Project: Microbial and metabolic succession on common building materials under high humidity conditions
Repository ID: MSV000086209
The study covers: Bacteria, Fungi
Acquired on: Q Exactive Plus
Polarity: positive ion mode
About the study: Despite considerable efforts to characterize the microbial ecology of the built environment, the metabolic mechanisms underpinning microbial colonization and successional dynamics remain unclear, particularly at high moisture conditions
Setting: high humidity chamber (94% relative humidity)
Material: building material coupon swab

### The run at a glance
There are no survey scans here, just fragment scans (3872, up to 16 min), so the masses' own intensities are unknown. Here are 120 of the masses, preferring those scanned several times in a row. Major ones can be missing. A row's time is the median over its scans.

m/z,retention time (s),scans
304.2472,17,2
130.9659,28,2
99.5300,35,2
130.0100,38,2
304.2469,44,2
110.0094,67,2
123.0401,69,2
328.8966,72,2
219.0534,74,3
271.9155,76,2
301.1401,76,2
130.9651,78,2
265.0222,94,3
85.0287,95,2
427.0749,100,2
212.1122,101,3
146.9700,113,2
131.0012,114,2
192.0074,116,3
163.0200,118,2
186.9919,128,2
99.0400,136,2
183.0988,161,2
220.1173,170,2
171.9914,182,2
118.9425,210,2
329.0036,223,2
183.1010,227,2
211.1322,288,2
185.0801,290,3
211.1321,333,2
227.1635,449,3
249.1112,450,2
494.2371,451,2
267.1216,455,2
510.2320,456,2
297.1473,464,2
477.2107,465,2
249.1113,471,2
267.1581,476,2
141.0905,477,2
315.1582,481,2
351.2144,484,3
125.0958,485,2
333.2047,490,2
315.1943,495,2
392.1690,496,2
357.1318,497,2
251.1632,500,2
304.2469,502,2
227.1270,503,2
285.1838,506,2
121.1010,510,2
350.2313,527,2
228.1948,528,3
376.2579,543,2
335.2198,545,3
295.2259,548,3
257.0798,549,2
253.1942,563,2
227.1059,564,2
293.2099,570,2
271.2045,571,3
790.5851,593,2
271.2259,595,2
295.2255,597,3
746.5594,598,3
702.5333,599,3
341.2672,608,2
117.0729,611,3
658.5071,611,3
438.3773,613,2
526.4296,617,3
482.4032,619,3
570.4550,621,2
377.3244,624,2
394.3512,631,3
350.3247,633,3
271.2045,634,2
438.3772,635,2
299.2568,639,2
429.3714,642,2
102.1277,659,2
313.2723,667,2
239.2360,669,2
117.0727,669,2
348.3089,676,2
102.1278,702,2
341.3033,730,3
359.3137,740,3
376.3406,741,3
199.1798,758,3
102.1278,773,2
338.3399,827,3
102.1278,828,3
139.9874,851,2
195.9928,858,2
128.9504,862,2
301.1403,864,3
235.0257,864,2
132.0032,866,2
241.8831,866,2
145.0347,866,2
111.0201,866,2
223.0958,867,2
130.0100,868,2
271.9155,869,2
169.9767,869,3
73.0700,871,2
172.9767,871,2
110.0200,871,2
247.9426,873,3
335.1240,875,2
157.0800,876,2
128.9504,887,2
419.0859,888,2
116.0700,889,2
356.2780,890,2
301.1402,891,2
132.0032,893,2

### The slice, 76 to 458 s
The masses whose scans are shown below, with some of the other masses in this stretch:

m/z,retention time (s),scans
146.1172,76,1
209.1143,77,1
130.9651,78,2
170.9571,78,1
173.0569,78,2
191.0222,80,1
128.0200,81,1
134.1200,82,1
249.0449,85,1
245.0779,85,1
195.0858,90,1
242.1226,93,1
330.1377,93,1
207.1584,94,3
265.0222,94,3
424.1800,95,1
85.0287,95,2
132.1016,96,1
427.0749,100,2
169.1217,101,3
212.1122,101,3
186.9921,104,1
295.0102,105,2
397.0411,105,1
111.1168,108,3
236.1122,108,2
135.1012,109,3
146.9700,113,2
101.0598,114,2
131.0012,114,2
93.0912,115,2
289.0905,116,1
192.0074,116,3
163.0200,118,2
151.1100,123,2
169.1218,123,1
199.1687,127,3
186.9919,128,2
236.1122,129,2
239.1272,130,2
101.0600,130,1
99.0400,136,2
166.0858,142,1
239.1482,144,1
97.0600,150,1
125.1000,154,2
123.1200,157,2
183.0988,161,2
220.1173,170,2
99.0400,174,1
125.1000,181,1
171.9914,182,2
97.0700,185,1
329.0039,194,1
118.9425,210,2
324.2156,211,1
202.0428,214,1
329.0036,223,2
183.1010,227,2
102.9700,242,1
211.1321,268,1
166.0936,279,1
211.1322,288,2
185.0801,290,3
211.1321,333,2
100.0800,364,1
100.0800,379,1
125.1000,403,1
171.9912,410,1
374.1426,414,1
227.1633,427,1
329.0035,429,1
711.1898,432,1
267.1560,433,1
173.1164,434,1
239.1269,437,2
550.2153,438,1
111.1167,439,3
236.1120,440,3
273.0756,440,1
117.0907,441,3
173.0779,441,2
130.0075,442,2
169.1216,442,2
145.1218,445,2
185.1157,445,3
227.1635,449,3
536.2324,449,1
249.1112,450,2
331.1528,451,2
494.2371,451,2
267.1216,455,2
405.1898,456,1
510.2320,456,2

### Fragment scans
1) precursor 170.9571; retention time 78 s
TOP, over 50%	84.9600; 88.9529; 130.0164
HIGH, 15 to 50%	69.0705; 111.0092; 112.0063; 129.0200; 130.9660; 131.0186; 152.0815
No formula scored well. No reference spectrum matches.

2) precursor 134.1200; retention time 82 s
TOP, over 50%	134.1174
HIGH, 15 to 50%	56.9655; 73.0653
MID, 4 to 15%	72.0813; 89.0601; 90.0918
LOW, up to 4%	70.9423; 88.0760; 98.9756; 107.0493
Likely formula C6H15NO2 ([M+H]+, ion C6H16NO2+).
Assigned peaks: 134.1174: precursor; 90.0918: C4H12NO+ (loss of C2H4O); 89.0601: C4H9O2+ (loss of C2H7N); 73.0653: C4H9O+ (loss of C2H7NO); 72.0813: C4H10N+ (loss of C2H6O2)

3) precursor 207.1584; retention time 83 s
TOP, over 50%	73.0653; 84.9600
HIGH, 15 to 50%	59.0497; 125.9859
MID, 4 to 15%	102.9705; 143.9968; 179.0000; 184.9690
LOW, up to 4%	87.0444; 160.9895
Likely formula C10H22O4 ([M+H]+, ion C10H23O4+).
Ranked candidates for C10H22O4 [M+H]+: 0.29 COCC(C)OCC(C)OCC(C)O; 0.11 2-[2-(2-methoxypropoxy)propoxy]propan-1-ol, COC(C)COC(C)COC(C)CO; 0.04 2-[1-(1-methoxypropan-2-yloxy)propan-2-yloxy]propan-1-ol, COCC(C)OCC(C)OC(C)CO; 0.04 1-[1-(2-methoxypropoxy)propan-2-yloxy]propan-2-ol, COC(C)COCC(C)OCC(C)O; 0.52 something else
Assigned peaks: 73.0653: C4H9O+ (loss of C6H14O3); 59.0497: C3H7O+ (loss of C7H16O3)

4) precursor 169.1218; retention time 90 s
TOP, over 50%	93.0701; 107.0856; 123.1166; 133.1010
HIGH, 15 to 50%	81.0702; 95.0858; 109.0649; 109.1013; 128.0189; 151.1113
Likely formula C10H16O2 ([M+H]+, ion C10H17O2+).
Assigned peaks: 151.1113: C10H15O+ (loss of H2O); 133.1010: C10H13+ (loss of 2 H2O); 123.1166: C9H15+ (loss of CH2O2); 109.1013: C8H13+ (loss of C2H4O2); 109.0649: C7H9O+ (loss of C3H8O); 107.0856: C8H11+ (loss of C2H6O2); 95.0858: C7H11+ (loss of C3H6O2); 93.0701: C7H9+ (loss of C3H8O2); 81.0702: C6H9+ (loss of C4H8O2)

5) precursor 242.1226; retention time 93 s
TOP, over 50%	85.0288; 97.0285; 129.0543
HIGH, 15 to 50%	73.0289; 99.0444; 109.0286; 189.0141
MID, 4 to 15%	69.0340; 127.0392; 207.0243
Likely formula C8H16O7 ([M+NH4]+, ion C8H20NO7+).
Assigned peaks: 129.0543: C6H9O3+; 127.0392: C6H7O3+; 109.0286: C6H5O2+; 99.0444: C5H7O2+; 97.0285: C5H5O2+; 85.0288: C4H5O2+; 73.0289: C3H5O2+; 69.0340: C4H5O+

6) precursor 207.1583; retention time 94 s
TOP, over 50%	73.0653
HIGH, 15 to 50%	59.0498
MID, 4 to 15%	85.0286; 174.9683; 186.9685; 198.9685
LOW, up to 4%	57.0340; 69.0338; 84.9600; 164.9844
Likely formula C10H22O4 ([M+H]+, ion C10H23O4+).
Ranked candidates for C10H22O4 [M+H]+: 0.10 COCC(C)OCC(C)OCC(C)O; 0.90 something else
Assigned peaks: 85.0286: C4H5O2+; 73.0653: C4H9O+ (loss of C6H14O3); 59.0498: C3H7O+ (loss of C7H16O3)

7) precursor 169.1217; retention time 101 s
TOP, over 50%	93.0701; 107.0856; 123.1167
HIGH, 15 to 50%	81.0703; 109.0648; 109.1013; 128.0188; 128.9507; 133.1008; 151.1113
Likely formula C10H16O2 ([M+H]+, ion C10H17O2+).
Assigned peaks: 151.1113: C10H15O+ (loss of H2O); 133.1008: C10H13+ (loss of 2 H2O); 123.1167: C9H15+ (loss of CH2O2); 109.1013: C8H13+ (loss of C2H4O2); 109.0648: C7H9O+ (loss of C3H8O); 107.0856: C8H11+ (loss of C2H6O2); 93.0701: C7H9+ (loss of C3H8O2); 81.0703: C6H9+ (loss of C4H8O2)

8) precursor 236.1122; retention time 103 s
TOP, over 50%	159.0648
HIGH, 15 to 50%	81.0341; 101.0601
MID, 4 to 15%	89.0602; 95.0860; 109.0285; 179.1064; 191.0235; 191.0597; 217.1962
Likely formula C9H14O6 ([M+NH4]+, ion C9H18NO6+).
Assigned peaks: 159.0648: C7H11O4+ (loss of C2H7NO2); 109.0285: C6H5O2+; 101.0601: C5H9O2+ (loss of C4H9NO4); 95.0860: C7H11+ (loss of C2H7NO6); 89.0602: C4H9O2+ (loss of C5H9NO4); 81.0341: C5H5O+

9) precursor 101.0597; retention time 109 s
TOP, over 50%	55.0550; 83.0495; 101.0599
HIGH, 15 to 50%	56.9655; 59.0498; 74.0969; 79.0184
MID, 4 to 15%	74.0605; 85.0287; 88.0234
Likely formula C5H8O2 ([M+H]+, ion C5H9O2+).
Ranked candidates for C5H8O2 [M+H]+: 0.35 Acetylacetone, CC(=O)CC(C)=O; 0.10 4-Oxopentanal, CC(=O)CCC=O; 0.09 Glutaraldehyde, O=CCCCC=O; 0.46 something else
Assigned peaks: 101.0599: precursor; 85.0287: C4H5O2+ (loss of CH4); 83.0495: C5H7O+ (loss of H2O); 59.0498: C3H7O+ (loss of C2H2O); 55.0550: C4H7+ (loss of CH2O2)

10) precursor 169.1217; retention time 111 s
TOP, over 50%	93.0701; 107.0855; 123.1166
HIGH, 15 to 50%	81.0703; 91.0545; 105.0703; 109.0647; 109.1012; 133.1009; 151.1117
Likely formula C10H16O2 ([M+H]+, ion C10H17O2+).
Assigned peaks: 151.1117: C10H15O+ (loss of H2O); 133.1009: C10H13+ (loss of 2 H2O); 123.1166: C9H15+ (loss of CH2O2); 109.1012: C8H13+ (loss of C2H4O2); 109.0647: C7H9O+ (loss of C3H8O); 107.0855: C8H11+ (loss of C2H6O2); 105.0703: C8H9+; 93.0701: C7H9+ (loss of C3H8O2); 91.0545: C7H7+; 81.0703: C6H9+ (loss of C4H8O2)

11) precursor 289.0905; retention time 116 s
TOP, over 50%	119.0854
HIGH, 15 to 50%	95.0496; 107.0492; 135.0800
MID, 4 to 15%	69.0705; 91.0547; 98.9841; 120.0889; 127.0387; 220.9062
Likely formula C12H16O8 ([M+H]+, ion C12H17O8+).
Assigned peaks: 135.0800: C9H11O+ (loss of C3H6O7); 127.0387: C6H7O3+ (loss of C6H10O5); 119.0854: C9H11+ (loss of C3H6O8); 107.0492: C7H7O+ (loss of C5H10O7); 95.0496: C6H7O+ (loss of C6H10O7); 91.0547: C7H7+ (loss of C5H10O8); 69.0705: C5H9+

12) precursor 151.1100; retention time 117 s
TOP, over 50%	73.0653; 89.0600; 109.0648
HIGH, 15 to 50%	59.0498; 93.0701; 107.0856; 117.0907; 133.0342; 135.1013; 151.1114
Composition C10H15O+; not identified further.
Assigned peaks: 151.1114: precursor; 109.0648: C7H9O+ (loss of C3H6); 107.0856: C8H11+ (loss of C2H4O); 93.0701: C7H9+ (loss of C3H6O); 73.0653: C4H9O+ (loss of C6H6); 59.0498: C3H7O+ (loss of C7H8)

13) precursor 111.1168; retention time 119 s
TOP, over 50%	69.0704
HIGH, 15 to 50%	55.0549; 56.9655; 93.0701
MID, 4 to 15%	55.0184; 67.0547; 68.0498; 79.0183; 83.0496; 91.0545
Composition C8H15+; not identified further.
Assigned peaks: 69.0704: C5H9+ (loss of C3H6); 67.0547: C5H7+ (loss of C3H8); 55.0549: C4H7+ (loss of C4H8)

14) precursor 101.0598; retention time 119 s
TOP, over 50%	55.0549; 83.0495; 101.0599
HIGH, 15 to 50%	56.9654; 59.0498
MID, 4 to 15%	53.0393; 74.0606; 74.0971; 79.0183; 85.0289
Likely formula C5H8O2 ([M+H]+, ion C5H9O2+).
Ranked candidates for C5H8O2 [M+H]+: 0.35 Acetylacetone, CC(=O)CC(C)=O; 0.10 4-Oxopentanal, CC(=O)CCC=O; 0.09 Glutaraldehyde, O=CCCCC=O; 0.46 something else
Assigned peaks: 101.0599: precursor; 85.0289: C4H5O2+ (loss of CH4); 83.0495: C5H7O+ (loss of H2O); 59.0498: C3H7O+ (loss of C2H2O); 55.0549: C4H7+ (loss of CH2O2); 53.0393: C4H5+ (loss of CH4O2)

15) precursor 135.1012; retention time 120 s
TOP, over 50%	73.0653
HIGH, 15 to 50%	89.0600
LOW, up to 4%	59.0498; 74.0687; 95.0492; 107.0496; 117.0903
Composition C6H15O3+; not identified further.
Assigned peaks: 89.0600: C4H9O2+ (loss of C2H6O); 73.0653: C4H9O+ (loss of C2H6O2)

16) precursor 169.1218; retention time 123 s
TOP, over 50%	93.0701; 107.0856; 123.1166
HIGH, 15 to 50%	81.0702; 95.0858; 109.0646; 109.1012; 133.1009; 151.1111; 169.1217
Likely formula C10H16O2 ([M+H]+, ion C10H17O2+).
Assigned peaks: 169.1217: precursor; 151.1111: C10H15O+ (loss of H2O); 133.1009: C10H13+ (loss of 2 H2O); 123.1166: C9H15+ (loss of CH2O2); 109.1012: C8H13+ (loss of C2H4O2); 109.0646: C7H9O+ (loss of C3H8O); 107.0856: C8H11+ (loss of C2H6O2); 95.0858: C7H11+ (loss of C3H6O2); 93.0701: C7H9+ (loss of C3H8O2); 81.0702: C6H9+ (loss of C4H8O2)

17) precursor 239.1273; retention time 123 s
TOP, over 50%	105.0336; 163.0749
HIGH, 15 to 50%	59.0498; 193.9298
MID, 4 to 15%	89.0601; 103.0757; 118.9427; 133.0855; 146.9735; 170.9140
Likely formula C13H18O4 ([M+H]+, ion C13H19O4+).
Ranked candidates for C13H18O4 [M+H]+: 0.14 2-[2-(2-methoxyethoxy)ethoxy]-1-phenylethanone, COCCOCCOCC(=O)c1ccccc1; 0.09 1-(2-hydroxypropoxy)propan-2-yl benzoate, CC(O)COCC(C)OC(=O)c1ccccc1; 0.77 something else
Assigned peaks: 163.0749: C10H11O2+ (loss of C3H8O2); 133.0855: C6H13O3+ (loss of C7H6O); 105.0336: C7H5O+ (loss of C6H14O3); 103.0757: C5H11O2+ (loss of C8H8O2); 89.0601: C4H9O2+ (loss of C9H10O2); 59.0498: C3H7O+ (loss of C10H12O3)

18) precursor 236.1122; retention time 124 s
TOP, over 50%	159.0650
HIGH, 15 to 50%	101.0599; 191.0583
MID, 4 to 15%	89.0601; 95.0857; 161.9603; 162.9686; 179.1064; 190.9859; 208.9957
Composition C9H18NO6+; not identified further.
Ranked candidates for C9H14O6 [M+NH4]+: 0.39 triacetin, CC(=O)OCC(COC(C)=O)OC(C)=O; 0.61 something else
Assigned peaks: 159.0650: C7H11O4+ (loss of C2H7NO2); 101.0599: C5H9O2+ (loss of C4H9NO4); 95.0857: C7H11+ (loss of C2H7NO6); 89.0601: C4H9O2+ (loss of C5H9NO4)

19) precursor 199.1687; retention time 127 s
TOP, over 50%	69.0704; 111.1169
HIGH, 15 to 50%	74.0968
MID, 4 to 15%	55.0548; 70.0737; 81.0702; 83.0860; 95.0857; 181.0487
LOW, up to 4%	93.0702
Likely formula C12H22O2 ([M+H]+, ion C12H23O2+).
Assigned peaks: 111.1169: C8H15+ (loss of C4H8O2); 95.0857: C7H11+ (loss of C5H12O2); 83.0860: C6H11+ (loss of C6H12O2); 81.0702: C6H9+ (loss of C6H14O2); 69.0704: C5H9+ (loss of C7H14O2); 55.0548: C4H7+ (loss of C8H16O2)

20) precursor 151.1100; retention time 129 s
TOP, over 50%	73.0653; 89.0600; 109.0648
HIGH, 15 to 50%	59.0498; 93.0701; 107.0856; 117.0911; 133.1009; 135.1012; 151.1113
Composition C10H15O+; not identified further.
Assigned peaks: 151.1113: precursor; 133.1009: C10H13+ (loss of H2O); 109.0648: C7H9O+ (loss of C3H6); 107.0856: C8H11+ (loss of C2H4O); 93.0701: C7H9+ (loss of C3H6O); 73.0653: C4H9O+ (loss of C6H6); 59.0498: C3H7O+ (loss of C7H8)

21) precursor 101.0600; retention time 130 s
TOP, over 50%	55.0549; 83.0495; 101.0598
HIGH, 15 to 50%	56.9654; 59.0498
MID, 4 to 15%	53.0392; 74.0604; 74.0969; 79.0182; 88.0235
Likely formula C5H8O2 ([M+H]+, ion C5H9O2+).
Ranked candidates for C5H8O2 [M+H]+: 0.35 Acetylacetone, CC(=O)CC(C)=O; 0.10 4-Oxopentanal, CC(=O)CCC=O; 0.09 Glutaraldehyde, O=CCCCC=O; 0.46 something else
Assigned peaks: 101.0598: precursor; 83.0495: C5H7O+ (loss of H2O); 59.0498: C3H7O+ (loss of C2H2O); 55.0549: C4H7+ (loss of CH2O2); 53.0392: C4H5+ (loss of CH4O2)

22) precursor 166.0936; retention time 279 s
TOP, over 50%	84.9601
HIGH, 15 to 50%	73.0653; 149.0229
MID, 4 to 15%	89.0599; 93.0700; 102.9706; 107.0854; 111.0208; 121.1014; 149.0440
Small ions: 89.0599 C4H9O2+, 73.0653 C4H9O+. No formula scored well. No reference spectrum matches.

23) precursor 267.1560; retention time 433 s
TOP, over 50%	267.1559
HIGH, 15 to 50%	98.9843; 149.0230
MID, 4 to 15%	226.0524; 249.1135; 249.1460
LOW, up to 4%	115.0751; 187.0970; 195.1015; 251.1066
Composition C13H24NaO4+; not identified further. This ion alone may not settle the call.
Assigned peaks: 267.1559: precursor; 249.1460: C13H22NaO3+ (loss of H2O); 187.0970: C9H15O4+ (loss of C4H9Na); 115.0751: C6H11O2+ (loss of C7H13NaO2)

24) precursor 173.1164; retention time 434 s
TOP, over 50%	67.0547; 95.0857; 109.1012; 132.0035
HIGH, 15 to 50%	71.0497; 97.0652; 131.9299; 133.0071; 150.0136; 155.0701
Likely formula C9H16O3 ([M+H]+, ion C9H17O3+).
Assigned peaks: 109.1012: C8H13+ (loss of CH2O2 + H2O); 97.0652: C6H9O+ (loss of C3H8O2); 95.0857: C7H11+ (loss of C2H6O3); 71.0497: C4H7O+ (loss of C5H10O2); 67.0547: C5H7+ (loss of C4H10O3)

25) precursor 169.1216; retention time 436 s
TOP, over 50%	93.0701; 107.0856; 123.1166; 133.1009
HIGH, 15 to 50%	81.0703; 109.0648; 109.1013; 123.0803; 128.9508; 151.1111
Likely formula C10H16O2 ([M+H]+, ion C10H17O2+).
Assigned peaks: 151.1111: C10H15O+ (loss of H2O); 133.1009: C10H13+ (loss of 2 H2O); 123.1166: C9H15+ (loss of CH2O2); 123.0803: C8H11O+ (loss of C2H6O); 109.1013: C8H13+ (loss of C2H4O2); 109.0648: C7H9O+ (loss of C3H8O); 107.0856: C8H11+ (loss of C2H6O2); 93.0701: C7H9+ (loss of C3H8O2); 81.0703: C6H9+ (loss of C4H8O2)

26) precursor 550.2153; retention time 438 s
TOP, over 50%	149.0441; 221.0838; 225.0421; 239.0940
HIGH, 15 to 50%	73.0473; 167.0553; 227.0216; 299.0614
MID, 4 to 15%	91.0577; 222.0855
Reads as siloxane background ion.

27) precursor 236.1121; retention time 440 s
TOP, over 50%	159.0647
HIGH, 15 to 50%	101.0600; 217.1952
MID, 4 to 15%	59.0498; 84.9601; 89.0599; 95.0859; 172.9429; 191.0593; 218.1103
Likely formula C9H14O6 ([M+NH4]+, ion C9H18NO6+).
Ranked candidates for C9H14O6 [M+NH4]+: 0.34 1,1-diacetyloxypropan-2-yl acetate, CC(=O)OC(C)C(OC(C)=O)OC(C)=O; 0.19 triacetin, CC(=O)OCC(COC(C)=O)OC(C)=O; 0.04 3,3-diacetyloxypropyl acetate, CC(=O)OCCC(OC(C)=O)OC(C)=O; 0.43 something else
Assigned peaks: 159.0647: C7H11O4+ (loss of C2H7NO2); 101.0600: C5H9O2+ (loss of C4H9NO4); 95.0859: C7H11+ (loss of C2H7NO6); 89.0599: C4H9O2+ (loss of C5H9NO4); 59.0498: C3H7O+ (loss of C6H11NO5)

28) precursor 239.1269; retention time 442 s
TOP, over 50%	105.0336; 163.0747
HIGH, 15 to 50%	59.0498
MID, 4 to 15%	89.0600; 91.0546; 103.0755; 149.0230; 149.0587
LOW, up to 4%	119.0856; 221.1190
Likely formula C13H18O4 ([M+H]+, ion C13H19O4+).
Ranked candidates for C13H18O4 [M+H]+: 0.14 2-[2-(2-methoxyethoxy)ethoxy]-1-phenylethanone, COCCOCCOCC(=O)c1ccccc1; 0.09 1-(2-hydroxypropoxy)propan-2-yl benzoate, CC(O)COCC(C)OC(=O)c1ccccc1; 0.77 something else
Assigned peaks: 163.0747: C10H11O2+ (loss of C3H8O2); 149.0587: C9H9O2+ (loss of C4H10O2); 105.0336: C7H5O+ (loss of C6H14O3); 103.0755: C5H11O2+ (loss of C8H8O2); 91.0546: C7H7+ (loss of C6H12O4); 89.0600: C4H9O2+ (loss of C9H10O2); 59.0498: C3H7O+ (loss of C10H12O3)

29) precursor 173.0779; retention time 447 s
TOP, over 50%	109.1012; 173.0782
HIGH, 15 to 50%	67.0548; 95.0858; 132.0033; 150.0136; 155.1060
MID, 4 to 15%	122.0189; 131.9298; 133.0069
Composition C6H14NaO4+; not identified further. This ion alone may not settle the call.

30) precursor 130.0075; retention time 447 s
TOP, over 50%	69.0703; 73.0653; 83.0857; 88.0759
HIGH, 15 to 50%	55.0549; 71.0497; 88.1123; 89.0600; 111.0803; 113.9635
No formula scored well. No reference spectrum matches.

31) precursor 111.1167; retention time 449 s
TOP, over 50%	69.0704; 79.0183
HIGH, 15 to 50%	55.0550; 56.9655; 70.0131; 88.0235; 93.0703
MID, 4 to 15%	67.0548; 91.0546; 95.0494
Composition C8H15+; not identified further. A better scan would help confirm this.

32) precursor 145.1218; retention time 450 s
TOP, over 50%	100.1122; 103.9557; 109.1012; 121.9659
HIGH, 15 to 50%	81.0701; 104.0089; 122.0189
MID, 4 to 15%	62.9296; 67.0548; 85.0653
Likely formula C8H16O2 ([M+H]+, ion C8H17O2+). Much of the strong signal is not assigned to this ion.

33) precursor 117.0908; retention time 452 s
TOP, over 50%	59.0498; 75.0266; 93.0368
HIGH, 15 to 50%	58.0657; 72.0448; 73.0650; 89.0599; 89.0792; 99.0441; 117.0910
Composition C6H13O2+; not identified further. Much of the strong signal is not assigned to this ion.

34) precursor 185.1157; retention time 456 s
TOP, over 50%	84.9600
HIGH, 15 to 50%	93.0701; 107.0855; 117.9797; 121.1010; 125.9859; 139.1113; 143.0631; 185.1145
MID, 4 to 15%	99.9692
Composition C10H17O3+; not identified further. A better scan would help confirm this.

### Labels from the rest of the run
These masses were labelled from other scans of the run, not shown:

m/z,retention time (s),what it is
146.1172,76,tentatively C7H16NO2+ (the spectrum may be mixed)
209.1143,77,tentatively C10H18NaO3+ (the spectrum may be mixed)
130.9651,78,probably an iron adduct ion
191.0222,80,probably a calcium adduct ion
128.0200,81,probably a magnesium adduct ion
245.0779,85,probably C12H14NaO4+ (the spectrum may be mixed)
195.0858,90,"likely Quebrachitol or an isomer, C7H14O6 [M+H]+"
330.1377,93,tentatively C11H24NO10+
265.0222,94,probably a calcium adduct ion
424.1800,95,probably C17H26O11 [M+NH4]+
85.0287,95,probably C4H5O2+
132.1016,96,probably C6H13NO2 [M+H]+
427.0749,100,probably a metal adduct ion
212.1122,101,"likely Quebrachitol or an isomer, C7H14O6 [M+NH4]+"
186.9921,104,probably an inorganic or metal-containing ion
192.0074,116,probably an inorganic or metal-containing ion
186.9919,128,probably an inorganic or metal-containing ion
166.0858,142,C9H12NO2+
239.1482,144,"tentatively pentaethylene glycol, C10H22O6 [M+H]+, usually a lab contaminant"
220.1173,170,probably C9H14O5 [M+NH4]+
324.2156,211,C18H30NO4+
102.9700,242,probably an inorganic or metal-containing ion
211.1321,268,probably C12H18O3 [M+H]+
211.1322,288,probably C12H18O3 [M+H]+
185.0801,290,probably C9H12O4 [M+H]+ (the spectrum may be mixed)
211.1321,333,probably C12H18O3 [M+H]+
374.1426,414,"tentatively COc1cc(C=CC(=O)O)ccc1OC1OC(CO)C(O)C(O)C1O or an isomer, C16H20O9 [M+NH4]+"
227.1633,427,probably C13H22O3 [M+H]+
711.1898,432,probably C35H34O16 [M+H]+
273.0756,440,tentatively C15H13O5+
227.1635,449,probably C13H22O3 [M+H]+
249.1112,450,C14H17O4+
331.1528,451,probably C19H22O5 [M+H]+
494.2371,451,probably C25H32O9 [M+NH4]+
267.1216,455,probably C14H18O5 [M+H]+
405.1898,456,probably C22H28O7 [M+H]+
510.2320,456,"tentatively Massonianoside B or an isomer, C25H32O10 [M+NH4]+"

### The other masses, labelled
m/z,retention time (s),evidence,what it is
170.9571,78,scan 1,unassigned
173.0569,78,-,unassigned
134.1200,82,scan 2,probably C6H15NO2 [M+H]+
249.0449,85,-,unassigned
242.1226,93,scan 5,probably C8H16O7 [M+NH4]+
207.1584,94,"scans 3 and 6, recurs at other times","probably C10H22O4 [M+H]+ (perhaps background, or a peak's tail)"
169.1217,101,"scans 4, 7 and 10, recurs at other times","probably C10H16O2 [M+H]+ (perhaps background, or a peak's tail)"
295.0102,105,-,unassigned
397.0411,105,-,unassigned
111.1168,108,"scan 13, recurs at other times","C8H15+ (perhaps background, or a peak's tail)"
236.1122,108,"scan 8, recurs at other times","probably C9H14O6 [M+NH4]+ (perhaps background, or a peak's tail)"
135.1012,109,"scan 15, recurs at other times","C6H15O3+ (perhaps background, or a peak's tail)"
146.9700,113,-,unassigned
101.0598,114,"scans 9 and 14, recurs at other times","probably C5H8O2 [M+H]+ (perhaps background, or a peak's tail)"
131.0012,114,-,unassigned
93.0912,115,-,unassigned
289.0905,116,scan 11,probably C12H16O8 [M+H]+
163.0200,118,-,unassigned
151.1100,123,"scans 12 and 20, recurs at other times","C10H15O+ (perhaps background, or a peak's tail)"
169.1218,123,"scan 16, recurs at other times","probably C10H16O2 [M+H]+ (perhaps background, or a peak's tail)"
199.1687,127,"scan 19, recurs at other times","probably C12H22O2 [M+H]+ (perhaps background, or a peak's tail)"
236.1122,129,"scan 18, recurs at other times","C9H18NO6+ (perhaps background, or a peak's tail)"
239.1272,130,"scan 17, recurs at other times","probably C13H18O4 [M+H]+ (perhaps background, or a peak's tail)"
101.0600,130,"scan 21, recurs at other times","probably C5H8O2 [M+H]+ (perhaps background, or a peak's tail)"
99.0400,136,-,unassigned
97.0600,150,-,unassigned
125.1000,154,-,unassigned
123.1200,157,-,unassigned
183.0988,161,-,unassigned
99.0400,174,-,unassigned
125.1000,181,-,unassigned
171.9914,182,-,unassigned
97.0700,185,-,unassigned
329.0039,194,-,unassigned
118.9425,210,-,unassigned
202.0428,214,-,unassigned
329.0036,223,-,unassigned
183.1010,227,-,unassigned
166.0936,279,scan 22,unassigned
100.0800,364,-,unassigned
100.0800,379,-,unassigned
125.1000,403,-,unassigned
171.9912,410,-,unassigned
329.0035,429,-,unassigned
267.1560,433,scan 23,probably C13H24NaO4+
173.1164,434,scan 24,probably C9H16O3 [M+H]+
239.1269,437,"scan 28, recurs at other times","probably C13H18O4 [M+H]+ (perhaps background, or a peak's tail)"
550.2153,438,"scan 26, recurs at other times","probably a siloxane background ion (perhaps background, or a peak's tail)"
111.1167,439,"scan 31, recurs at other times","probably C8H15+ (perhaps background, or a peak's tail)"
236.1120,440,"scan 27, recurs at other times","probably C9H14O6 [M+NH4]+ (perhaps background, or a peak's tail)"
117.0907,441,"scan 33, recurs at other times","probably C6H13O2+ (the spectrum may be mixed) (perhaps background, or a peak's tail)"
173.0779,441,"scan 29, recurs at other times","probably C6H14NaO4+ (perhaps background, or a peak's tail)"
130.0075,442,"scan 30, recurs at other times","unassigned (perhaps background, or a peak's tail)"
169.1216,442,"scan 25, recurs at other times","probably C10H16O2 [M+H]+ (perhaps background, or a peak's tail)"
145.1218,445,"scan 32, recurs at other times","probably C8H16O2 [M+H]+ (the spectrum may be mixed) (perhaps background, or a peak's tail)"
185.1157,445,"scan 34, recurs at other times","probably C10H17O3+ (perhaps background, or a peak's tail)"
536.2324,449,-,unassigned